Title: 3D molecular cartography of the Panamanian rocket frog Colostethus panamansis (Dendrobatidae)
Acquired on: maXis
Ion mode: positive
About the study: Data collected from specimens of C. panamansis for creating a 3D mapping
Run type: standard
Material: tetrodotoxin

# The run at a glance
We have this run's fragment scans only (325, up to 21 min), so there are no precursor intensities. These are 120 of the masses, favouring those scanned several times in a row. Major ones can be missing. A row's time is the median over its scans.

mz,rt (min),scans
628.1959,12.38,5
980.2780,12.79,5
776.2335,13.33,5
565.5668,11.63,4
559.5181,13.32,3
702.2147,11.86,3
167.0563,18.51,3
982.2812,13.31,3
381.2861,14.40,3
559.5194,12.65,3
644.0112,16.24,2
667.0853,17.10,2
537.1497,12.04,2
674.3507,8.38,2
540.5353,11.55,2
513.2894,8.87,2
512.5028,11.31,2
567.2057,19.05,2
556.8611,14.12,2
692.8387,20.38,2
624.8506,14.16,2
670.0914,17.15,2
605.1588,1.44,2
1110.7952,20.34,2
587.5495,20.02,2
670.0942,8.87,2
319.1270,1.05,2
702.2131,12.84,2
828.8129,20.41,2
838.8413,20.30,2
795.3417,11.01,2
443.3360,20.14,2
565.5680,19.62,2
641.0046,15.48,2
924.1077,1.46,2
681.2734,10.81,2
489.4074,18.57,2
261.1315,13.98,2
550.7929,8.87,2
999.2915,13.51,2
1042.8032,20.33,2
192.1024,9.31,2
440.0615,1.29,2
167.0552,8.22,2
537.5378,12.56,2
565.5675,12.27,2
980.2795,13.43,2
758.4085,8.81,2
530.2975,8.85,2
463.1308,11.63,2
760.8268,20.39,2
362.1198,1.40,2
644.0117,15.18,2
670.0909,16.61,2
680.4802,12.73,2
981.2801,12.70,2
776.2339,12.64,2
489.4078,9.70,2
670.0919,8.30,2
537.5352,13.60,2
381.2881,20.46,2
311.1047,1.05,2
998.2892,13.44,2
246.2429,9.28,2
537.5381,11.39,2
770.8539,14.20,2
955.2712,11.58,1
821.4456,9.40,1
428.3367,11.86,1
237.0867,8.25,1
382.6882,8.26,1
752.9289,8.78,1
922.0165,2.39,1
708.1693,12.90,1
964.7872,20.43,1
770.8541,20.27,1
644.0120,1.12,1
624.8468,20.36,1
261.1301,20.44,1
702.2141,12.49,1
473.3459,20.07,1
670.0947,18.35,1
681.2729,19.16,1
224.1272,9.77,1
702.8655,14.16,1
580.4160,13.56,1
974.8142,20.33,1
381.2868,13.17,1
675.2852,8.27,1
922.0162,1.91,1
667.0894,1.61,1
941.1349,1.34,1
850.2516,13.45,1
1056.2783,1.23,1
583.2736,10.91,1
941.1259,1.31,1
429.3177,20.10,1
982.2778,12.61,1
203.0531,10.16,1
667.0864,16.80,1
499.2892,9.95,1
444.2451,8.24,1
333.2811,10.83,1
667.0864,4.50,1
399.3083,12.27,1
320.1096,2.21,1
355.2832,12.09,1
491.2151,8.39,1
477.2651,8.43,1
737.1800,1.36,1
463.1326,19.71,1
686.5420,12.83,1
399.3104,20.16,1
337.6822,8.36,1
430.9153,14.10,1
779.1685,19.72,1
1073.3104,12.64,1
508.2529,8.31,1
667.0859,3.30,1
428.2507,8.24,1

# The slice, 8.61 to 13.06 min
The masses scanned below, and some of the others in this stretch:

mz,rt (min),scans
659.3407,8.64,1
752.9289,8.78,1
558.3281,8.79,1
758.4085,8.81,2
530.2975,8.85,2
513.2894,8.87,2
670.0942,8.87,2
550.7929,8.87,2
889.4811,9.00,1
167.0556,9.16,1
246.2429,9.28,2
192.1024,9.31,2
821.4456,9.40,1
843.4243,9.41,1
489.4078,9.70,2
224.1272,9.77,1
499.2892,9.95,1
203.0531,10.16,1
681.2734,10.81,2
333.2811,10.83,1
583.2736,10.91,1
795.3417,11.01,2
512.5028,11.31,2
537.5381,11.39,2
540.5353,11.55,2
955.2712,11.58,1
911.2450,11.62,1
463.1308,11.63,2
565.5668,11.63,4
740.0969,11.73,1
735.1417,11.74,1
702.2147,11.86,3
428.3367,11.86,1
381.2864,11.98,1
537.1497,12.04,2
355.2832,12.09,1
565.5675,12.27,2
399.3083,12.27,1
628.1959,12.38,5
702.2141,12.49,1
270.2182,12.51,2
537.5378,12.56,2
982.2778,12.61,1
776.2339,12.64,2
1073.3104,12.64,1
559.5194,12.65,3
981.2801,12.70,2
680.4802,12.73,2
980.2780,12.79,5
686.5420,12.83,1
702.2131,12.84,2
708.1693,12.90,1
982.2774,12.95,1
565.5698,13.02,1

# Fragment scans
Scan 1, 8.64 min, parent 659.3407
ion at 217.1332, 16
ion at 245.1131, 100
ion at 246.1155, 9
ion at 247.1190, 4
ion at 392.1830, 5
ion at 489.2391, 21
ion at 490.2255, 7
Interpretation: [M+H]+ of C32H46N6O9; probably CC(NC(=O)C(N)C(C)C)C(=O)N1CCCC1C(=O)NC(Cc1ccccc1)C(=O)N1CCCC1C(=O)NC(CCC(=O)O)C(=O)O or a near isomer. Estimated probability 0.75. Class: Carboxylic acids and derivatives.

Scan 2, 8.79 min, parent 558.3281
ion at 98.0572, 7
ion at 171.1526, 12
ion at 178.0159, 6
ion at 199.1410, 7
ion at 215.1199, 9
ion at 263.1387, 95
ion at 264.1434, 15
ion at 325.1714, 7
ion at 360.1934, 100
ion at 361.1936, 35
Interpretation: [M+H]+ of C29H43N5O6; probably CC(C)C(N)C(=O)NC(C(=O)N1CCCC1C(=O)N1CCCC1C(=O)NC(Cc1ccccc1)C(=O)O)C(C)C or a near isomer. Estimated probability 0.75. Class: Polypeptides.

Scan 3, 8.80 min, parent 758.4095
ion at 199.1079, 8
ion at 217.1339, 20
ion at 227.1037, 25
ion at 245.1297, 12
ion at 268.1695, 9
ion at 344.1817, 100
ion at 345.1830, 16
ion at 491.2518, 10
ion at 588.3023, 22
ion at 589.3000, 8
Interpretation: Likely formula C37H55N7O10 ([M+H]+, ion C37H56N7O10+). Estimated probability 0.87. Class: Carboxylic acids and derivatives.
Chance of each structure for C37H55N7O10 [M+H]+: CC(NC(=O)C(N)C(C)C)C(=O)N1CCCC1C(=O)NC(Cc1ccccc1)C(=O)N1CCCC1C(=O)NC(CCC(=O)O)C(=O)NC(C(=O)O)C(C)C (in silico) (0.22); none of these (0.78)

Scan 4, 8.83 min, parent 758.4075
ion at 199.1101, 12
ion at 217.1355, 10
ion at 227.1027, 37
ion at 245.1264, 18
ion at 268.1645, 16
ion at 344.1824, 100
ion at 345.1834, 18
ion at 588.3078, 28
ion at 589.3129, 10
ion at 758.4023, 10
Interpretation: Likely formula C37H55N7O10 ([M+H]+, ion C37H56N7O10+). Estimated probability 0.85. Class: Carboxylic acids and derivatives.
Chance of each structure for C37H55N7O10 [M+H]+: CC(NC(=O)C(N)C(C)C)C(=O)N1CCCC1C(=O)NC(Cc1ccccc1)C(=O)N1CCCC1C(=O)NC(CCC(=O)O)C(=O)NC(C(=O)O)C(C)C (in silico) (0.22); none of these (0.78)

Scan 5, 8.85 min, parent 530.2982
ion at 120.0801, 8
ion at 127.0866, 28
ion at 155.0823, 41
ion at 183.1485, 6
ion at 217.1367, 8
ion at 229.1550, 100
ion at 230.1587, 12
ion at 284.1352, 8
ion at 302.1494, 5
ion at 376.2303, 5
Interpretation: Likely formula C27H39N5O6 ([M+H]+, ion C27H40N5O6+). Estimated probability 0.96. Class: Polypeptides.
Chance of each structure for C27H39N5O6 [M+H]+: CCC(C)C(NC(=O)C1CCCN1C(=O)C(Cc1ccccc1)NC(=O)C1CCCN1C(=O)CN)C(=O)O (0.49); CC(C)CC(NC(=O)C1CCCN1C(=O)C(Cc1ccccc1)NC(=O)C1CCCN1C(=O)CN)C(=O)O (0.21); none of these (0.30)

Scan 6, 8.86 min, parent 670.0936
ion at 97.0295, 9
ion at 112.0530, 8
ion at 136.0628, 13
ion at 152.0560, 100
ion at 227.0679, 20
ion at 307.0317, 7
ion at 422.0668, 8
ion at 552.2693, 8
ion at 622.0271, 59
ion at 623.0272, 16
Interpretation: Likely formula C19H25N7O16P2 ([M+H]+, ion C19H26N7O16P2+). Estimated probability 0.75.
Chance of each structure for C19H25N7O16P2 [M+H]+: Nc1nc2c(ncn2C2OC(COP(=O)(O)O)C(O)C2OP(=O)(O)OCC2OC(n3ccc(=O)[nH]c3=O)C(O)C2O)c(=O)[nH]1 (0.20); Nc1nc2c(ncn2C2OC(CO)C(OP(=O)(O)OCC3OC(n4ccc(=O)[nH]c4=O)C(O)C3OP(=O)(O)O)C2O)c(=O)[nH]1 (0.15); Nc1nc2c(ncn2C2OC(COP(=O)(O)OP(=O)(O)OCC3OC(n4ccc(=O)[nH]c4=O)C(O)C3O)C(O)C2O)c(=O)[nH]1 (0.08); Nc1nc2c(ncn2C2OC(COP(=O)(O)O)C(OP(=O)(O)OCC3OC(n4ccc(=O)[nH]c4=O)C(O)C3O)C2O)c(=O)[nH]1 (0.07); Nc1nc2c(ncn2C2OC(COP(=O)(OCC3OC(n4ccc(=O)[nH]c4=O)C(O)C3O)OP(=O)(O)O)C(O)C2O)c(=O)[nH]1 (0.05); none of these (0.45)

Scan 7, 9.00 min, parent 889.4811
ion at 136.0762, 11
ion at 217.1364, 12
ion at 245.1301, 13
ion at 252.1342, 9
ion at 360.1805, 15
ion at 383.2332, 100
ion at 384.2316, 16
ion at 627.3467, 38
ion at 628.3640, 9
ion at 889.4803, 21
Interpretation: Best ion formula, uncertain: C46H65N8O10+. Estimated probability 0.58.

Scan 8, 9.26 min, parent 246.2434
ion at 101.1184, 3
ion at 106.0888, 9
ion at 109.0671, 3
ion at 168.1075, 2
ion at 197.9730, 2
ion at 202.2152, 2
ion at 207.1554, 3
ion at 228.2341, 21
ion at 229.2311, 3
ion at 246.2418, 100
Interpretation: Neutral losses: H2O to 228.2341. The ion is C14H32NO2+. Estimated probability 0.93.

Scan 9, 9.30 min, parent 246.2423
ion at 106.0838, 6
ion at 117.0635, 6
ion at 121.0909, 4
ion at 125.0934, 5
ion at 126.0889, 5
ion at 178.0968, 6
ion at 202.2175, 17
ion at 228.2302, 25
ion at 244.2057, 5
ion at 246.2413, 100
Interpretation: Neutral losses: H2O to 228.2302. Fragments: 228.2302 C14H30NO+, 202.2175 C12H28NO+. Likely formula C14H31NO2 ([M+H]+, ion C14H32NO2+).

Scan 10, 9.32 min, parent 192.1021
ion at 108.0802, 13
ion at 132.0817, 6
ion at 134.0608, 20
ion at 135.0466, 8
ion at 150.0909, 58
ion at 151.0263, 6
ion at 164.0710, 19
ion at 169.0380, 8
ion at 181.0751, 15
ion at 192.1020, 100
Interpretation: The ion is C11H14NO2+. Estimated probability 1.00.

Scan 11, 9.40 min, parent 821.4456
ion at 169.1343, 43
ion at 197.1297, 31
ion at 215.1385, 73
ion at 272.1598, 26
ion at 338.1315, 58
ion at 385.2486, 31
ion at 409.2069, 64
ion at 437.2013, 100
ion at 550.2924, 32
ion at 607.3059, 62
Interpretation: Assigned product ions: 197.1297 C10H17N2O2+, 169.1343 C9H17N2O+. Likely formula C38H60N8O12 ([M+H]+, ion C38H61N8O12+). Estimated probability 0.88.
Chance of each structure for C38H60N8O12 [M+H]+: CC(C)CC(NC(=O)C(NC(=O)C1CCCN1C(=O)C(CCC(=O)O)NC(=O)C1CCC(=O)N1)C(C)C)C(=O)NCC(=O)N1CCCC1C(=O)NC(C(=O)O)C(C)C (in silico) (0.20); none of these (0.80)

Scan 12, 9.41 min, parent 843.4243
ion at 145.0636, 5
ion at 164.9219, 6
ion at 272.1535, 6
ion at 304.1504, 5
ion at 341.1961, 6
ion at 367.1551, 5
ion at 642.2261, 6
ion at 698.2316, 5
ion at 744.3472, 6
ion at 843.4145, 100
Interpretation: Elutes with scan 11, and together they fit one molecule, C38H60N8O12, as [M+H]+ there and [M+Na]+ here. So this ion is probably C38H60N8NaO12+.

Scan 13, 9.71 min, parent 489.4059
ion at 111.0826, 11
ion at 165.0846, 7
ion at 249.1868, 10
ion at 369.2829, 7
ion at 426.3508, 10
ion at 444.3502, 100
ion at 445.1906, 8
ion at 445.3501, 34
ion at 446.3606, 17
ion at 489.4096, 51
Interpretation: Neutral losses: C2H7N to 444.3502. Best ion formula, uncertain: C30H53N2O3+. Estimated probability 0.58.

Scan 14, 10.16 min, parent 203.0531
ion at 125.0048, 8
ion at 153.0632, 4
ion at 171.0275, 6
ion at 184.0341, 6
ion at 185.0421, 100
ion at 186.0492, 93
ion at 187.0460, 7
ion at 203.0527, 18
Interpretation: Neutral losses: H2O to 185.0421. Assigned ions: 185.0421 C12H9S+, 171.0275 C11H7S+, 125.0048 C6H5OS+. [M+H]+ of C12H10OS, probably Diphenylsulfoxide, [O-][S+](c1ccccc1)c1ccccc1. Estimated probability 0.82. Class: Benzene and substituted derivatives.
Chance of each structure for C12H10OS [M+H]+: Diphenylsulfoxide, [O-][S+](c1ccccc1)c1ccccc1 (0.82); none of these (0.18)

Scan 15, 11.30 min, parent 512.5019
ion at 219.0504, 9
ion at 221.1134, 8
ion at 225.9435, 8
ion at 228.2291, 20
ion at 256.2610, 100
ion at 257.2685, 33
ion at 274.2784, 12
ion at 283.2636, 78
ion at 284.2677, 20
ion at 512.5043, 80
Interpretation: Assigned ions: 283.2636 C18H35O2+, 256.2610 C16H34NO+. Best ion formula, uncertain: C32H66NO3+. Estimated probability 0.58.

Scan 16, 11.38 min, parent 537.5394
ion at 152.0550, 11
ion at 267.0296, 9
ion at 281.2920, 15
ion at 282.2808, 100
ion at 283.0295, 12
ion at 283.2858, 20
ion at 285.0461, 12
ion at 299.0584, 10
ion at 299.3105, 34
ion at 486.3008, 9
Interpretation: Best ion formula, uncertain: C34H69N2O2+. The call may need more than this one scan. Estimated probability 0.53.
Chance of each structure for C34H68N2O2 [M+H]+: N-[2-(hexadecanoylamino)ethyl]hexadecanamide, CCCCCCCCCCCCCCCC(=O)NCCNC(=O)CCCCCCCCCCCCCCC (0.30); none of these (0.70)

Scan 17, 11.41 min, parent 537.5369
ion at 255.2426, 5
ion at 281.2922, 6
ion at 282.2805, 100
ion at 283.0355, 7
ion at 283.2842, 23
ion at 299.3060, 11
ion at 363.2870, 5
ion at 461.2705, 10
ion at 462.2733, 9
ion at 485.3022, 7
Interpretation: Ranked ion formulas (unconfirmed): C34H69N2O2+, score 0.26.

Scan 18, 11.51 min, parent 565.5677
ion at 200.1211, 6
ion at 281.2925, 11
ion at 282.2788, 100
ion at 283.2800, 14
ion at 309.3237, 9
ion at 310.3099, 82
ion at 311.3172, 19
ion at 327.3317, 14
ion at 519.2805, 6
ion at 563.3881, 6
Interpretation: [M+H]+ of C36H72N2O2; a weak lead is N-[2-(hexadecanoylamino)ethyl]octadecanamide, CCCCCCCCCCCCCCCCCC(=O)NCCNC(=O)CCCCCCCCCCCCCCC or something close to it. A better scan would help confirm this. Estimated probability 0.69.

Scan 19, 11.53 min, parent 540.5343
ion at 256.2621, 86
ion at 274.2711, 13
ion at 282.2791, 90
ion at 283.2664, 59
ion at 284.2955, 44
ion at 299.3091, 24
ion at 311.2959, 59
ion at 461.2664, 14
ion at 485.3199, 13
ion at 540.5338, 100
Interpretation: Assigned ions: 311.2959 C20H39O2+, 284.2955 C18H38NO+, 283.2664 C18H35O2+, 282.2791 C18H36NO+, 274.2711 C16H36NO2+, 256.2621 C16H34NO+. Best ion formula, uncertain: C34H70NO3+. Estimated probability 0.80.

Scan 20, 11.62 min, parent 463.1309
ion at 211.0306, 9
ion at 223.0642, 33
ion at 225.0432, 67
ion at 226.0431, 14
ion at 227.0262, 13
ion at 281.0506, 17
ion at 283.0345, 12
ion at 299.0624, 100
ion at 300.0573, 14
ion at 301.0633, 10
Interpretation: Not annotated.

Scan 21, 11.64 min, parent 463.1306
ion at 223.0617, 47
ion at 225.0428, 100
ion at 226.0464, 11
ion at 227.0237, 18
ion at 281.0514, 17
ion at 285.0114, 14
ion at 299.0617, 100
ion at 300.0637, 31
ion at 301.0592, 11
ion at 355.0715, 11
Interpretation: Unknown.

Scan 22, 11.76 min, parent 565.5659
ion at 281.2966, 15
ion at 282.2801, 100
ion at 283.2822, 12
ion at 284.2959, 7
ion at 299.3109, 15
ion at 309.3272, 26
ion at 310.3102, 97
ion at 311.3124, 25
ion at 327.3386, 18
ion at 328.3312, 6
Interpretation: Fragment formulas: 327.3386 C20H43N2O+, 310.3102 C20H40NO+, 309.3272 C20H41N2+, 282.2801 C18H36NO+. [M+H]+ of C36H72N2O2; a weak lead is N-[2-(hexadecanoylamino)ethyl]octadecanamide, CCCCCCCCCCCCCCCCCC(=O)NCCNC(=O)CCCCCCCCCCCCCCC or something close to it. Estimated probability 0.52. Class: Fatty Acyls.
Chance of each structure for C36H72N2O2 [M+H]+: N-[2-(hexadecanoylamino)ethyl]octadecanamide, CCCCCCCCCCCCCCCCCC(=O)NCCNC(=O)CCCCCCCCCCCCCCC (0.44); none of these (0.56)

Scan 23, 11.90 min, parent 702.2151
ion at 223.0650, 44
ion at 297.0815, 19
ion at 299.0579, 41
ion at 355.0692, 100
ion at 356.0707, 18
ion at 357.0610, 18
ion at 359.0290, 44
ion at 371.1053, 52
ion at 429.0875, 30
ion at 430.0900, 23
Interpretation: Reads as siloxane background ion. Estimated probability 0.95.

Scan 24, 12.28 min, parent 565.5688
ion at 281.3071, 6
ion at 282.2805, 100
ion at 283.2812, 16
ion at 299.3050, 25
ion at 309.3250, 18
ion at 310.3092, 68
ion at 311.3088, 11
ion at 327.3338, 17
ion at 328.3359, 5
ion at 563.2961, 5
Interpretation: Assigned product ions: 310.3092 C20H40NO+, 282.2805 C18H36NO+. Likely formula C36H72N2O2 ([M+H]+, ion C36H73N2O2+). Estimated probability 0.95.
Chance of each structure for C36H72N2O2 [M+H]+: N-[2-(hexadecanoylamino)ethyl]octadecanamide, CCCCCCCCCCCCCCCCCC(=O)NCCNC(=O)CCCCCCCCCCCCCCC (0.56); none of these (0.44)

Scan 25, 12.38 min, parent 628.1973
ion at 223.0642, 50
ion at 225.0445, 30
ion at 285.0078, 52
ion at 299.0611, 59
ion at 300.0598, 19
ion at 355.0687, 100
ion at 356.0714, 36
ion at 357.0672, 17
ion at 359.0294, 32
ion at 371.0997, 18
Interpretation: Reads as siloxane background ion. Estimated probability 0.95.

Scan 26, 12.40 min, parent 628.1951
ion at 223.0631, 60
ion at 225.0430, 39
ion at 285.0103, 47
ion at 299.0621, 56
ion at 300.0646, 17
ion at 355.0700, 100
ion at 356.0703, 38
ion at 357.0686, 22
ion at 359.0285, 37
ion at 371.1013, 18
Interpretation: Reads as siloxane background ion. Estimated probability 0.95.

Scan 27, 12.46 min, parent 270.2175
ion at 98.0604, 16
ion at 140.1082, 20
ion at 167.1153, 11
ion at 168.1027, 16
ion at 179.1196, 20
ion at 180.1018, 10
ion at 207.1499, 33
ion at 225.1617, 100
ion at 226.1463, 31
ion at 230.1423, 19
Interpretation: Neutral losses: C2H7N to 225.1617. Best ion formula, uncertain: C14H28N3O2+. Estimated probability 0.60.

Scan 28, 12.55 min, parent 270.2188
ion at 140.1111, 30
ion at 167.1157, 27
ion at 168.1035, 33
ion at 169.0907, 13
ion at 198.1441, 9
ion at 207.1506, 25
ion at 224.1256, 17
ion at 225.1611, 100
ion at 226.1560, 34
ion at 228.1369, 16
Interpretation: Neutral losses: C2H7N to 225.1611. Best ion formula, uncertain: C14H28N3O2+. A better scan would help confirm this. Estimated probability 0.85.

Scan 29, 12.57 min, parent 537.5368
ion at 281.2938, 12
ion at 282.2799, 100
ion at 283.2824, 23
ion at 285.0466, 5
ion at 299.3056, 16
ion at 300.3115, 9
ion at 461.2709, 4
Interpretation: [M+H]+ of C34H68N2O2; a weak lead is N-[2-(hexadecanoylamino)ethyl]hexadecanamide, CCCCCCCCCCCCCCCC(=O)NCCNC(=O)CCCCCCCCCCCCCCC or something close to it. Estimated probability 0.65. Class: Fatty Acyls.

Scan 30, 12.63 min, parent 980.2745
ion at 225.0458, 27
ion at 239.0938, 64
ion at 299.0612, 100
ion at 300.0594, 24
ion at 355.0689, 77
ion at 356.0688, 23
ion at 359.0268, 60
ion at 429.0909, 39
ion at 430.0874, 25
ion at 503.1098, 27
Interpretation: Reads as siloxane background ion. Estimated probability 0.95.

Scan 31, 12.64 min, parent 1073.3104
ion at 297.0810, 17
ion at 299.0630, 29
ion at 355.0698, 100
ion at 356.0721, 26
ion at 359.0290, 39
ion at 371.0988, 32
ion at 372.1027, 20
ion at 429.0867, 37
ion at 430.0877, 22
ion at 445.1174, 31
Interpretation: Reads as siloxane background ion. Estimated probability 0.95.

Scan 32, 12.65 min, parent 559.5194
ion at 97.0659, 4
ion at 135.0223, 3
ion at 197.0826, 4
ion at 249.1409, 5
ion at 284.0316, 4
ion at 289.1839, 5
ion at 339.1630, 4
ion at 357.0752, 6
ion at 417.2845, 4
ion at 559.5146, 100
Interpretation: The ion is C34H68N2NaO2+. This ion alone may not settle the call.

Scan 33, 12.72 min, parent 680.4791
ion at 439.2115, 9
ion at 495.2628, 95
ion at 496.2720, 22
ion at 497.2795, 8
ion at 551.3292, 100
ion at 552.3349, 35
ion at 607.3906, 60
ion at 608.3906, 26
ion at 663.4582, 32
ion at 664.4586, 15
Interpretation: Fragments: 663.4582 C42H64O4P+, 607.3906 C38H56O4P+, 551.3292 C34H48O4P+, 495.2628 C30H40O4P+. Best ion formula, uncertain: C42H67NO4P+. Estimated probability 0.86. Class: Organic phosphoric acids and derivatives.

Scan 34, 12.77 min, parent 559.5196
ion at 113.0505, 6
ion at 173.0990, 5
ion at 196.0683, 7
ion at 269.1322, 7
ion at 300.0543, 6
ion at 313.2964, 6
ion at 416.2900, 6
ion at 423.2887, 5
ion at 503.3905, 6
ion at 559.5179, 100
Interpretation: Best ion formula, uncertain: C34H68N2NaO2+. This ion alone may not settle the call.

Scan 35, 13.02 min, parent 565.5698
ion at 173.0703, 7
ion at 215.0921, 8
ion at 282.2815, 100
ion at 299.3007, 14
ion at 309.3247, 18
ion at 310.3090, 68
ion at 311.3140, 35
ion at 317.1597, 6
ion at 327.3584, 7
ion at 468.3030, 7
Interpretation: [M+H]+ of C36H72N2O2; a weak lead is N-[2-(hexadecanoylamino)ethyl]octadecanamide, CCCCCCCCCCCCCCCCCC(=O)NCCNC(=O)CCCCCCCCCCCCCCC or something close to it. A better scan would help confirm this. Estimated probability 0.69.

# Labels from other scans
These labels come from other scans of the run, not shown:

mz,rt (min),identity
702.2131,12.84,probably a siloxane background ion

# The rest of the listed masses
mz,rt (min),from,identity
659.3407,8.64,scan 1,"likely CC(NC(=O)C(N)C(C)C)C(=O)N1CCCC1C(=O)NC(Cc1ccccc1)C(=O)N1CCCC1C(=O)NC(CCC(=O)O)C(=O)O or an isomer, C32H46N6O9 [M+H]+"
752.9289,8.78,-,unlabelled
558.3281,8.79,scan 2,"likely CC(C)C(N)C(=O)NC(C(=O)N1CCCC1C(=O)N1CCCC1C(=O)NC(Cc1ccccc1)C(=O)O)C(C)C or an isomer, C29H43N5O6 [M+H]+"
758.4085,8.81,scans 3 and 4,probably C37H55N7O10 [M+H]+
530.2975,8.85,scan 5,probably C27H39N5O6 [M+H]+
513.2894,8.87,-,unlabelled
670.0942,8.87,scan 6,probably C19H25N7O16P2 [M+H]+
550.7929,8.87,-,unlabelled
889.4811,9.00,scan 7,tentatively C46H65N8O10+
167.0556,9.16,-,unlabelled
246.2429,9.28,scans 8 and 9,probably C14H31NO2 [M+H]+
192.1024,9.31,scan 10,C11H14NO2+
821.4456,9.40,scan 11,probably C38H60N8O12 [M+H]+
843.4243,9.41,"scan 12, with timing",probably [M+Na]+ of the molecule that gives 821.4456 (C38H60N8O12)
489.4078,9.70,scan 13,tentatively C30H53N2O3+
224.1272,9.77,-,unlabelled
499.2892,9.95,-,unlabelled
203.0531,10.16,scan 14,"likely Diphenylsulfoxide, C12H10OS [M+H]+, usually a lab contaminant"
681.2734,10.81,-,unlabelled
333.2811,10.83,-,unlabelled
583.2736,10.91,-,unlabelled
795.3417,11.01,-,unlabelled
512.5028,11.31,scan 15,tentatively C32H66NO3+
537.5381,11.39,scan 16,tentatively C34H69N2O2+
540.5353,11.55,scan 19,tentatively C34H70NO3+
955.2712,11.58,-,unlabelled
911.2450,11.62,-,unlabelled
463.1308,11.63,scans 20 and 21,unlabelled
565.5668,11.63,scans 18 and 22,"tentatively N-[2-(hexadecanoylamino)ethyl]octadecanamide or an isomer, C36H72N2O2 [M+H]+, usually a lab contaminant"
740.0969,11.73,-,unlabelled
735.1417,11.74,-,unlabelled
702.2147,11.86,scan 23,probably a siloxane background ion
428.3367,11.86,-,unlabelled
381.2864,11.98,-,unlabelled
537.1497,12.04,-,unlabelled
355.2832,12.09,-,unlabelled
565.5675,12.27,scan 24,probably C36H72N2O2 [M+H]+
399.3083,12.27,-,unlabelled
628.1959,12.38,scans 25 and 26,probably a siloxane background ion
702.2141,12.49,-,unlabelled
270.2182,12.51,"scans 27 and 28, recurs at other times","tentatively C14H28N3O2+ (perhaps background, or a peak's tail)"
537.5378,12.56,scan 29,"tentatively N-[2-(hexadecanoylamino)ethyl]hexadecanamide or an isomer, C34H68N2O2 [M+H]+, usually a lab contaminant"
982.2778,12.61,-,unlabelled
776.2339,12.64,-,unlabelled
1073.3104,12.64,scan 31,probably a siloxane background ion
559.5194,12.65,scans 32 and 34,probably C34H68N2NaO2+
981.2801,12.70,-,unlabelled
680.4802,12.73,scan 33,tentatively C42H67NO4P+
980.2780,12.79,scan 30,probably a siloxane background ion
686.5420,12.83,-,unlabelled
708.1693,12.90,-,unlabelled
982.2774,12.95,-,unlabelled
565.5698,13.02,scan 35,"tentatively N-[2-(hexadecanoylamino)ethyl]octadecanamide or an isomer, C36H72N2O2 [M+H]+, usually a lab contaminant"

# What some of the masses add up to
- At 9.40 min, 2 masses probably come from one molecule, C38H60N8O12: 821.4456 [M+H]+ and 843.4243 [M+Na]+.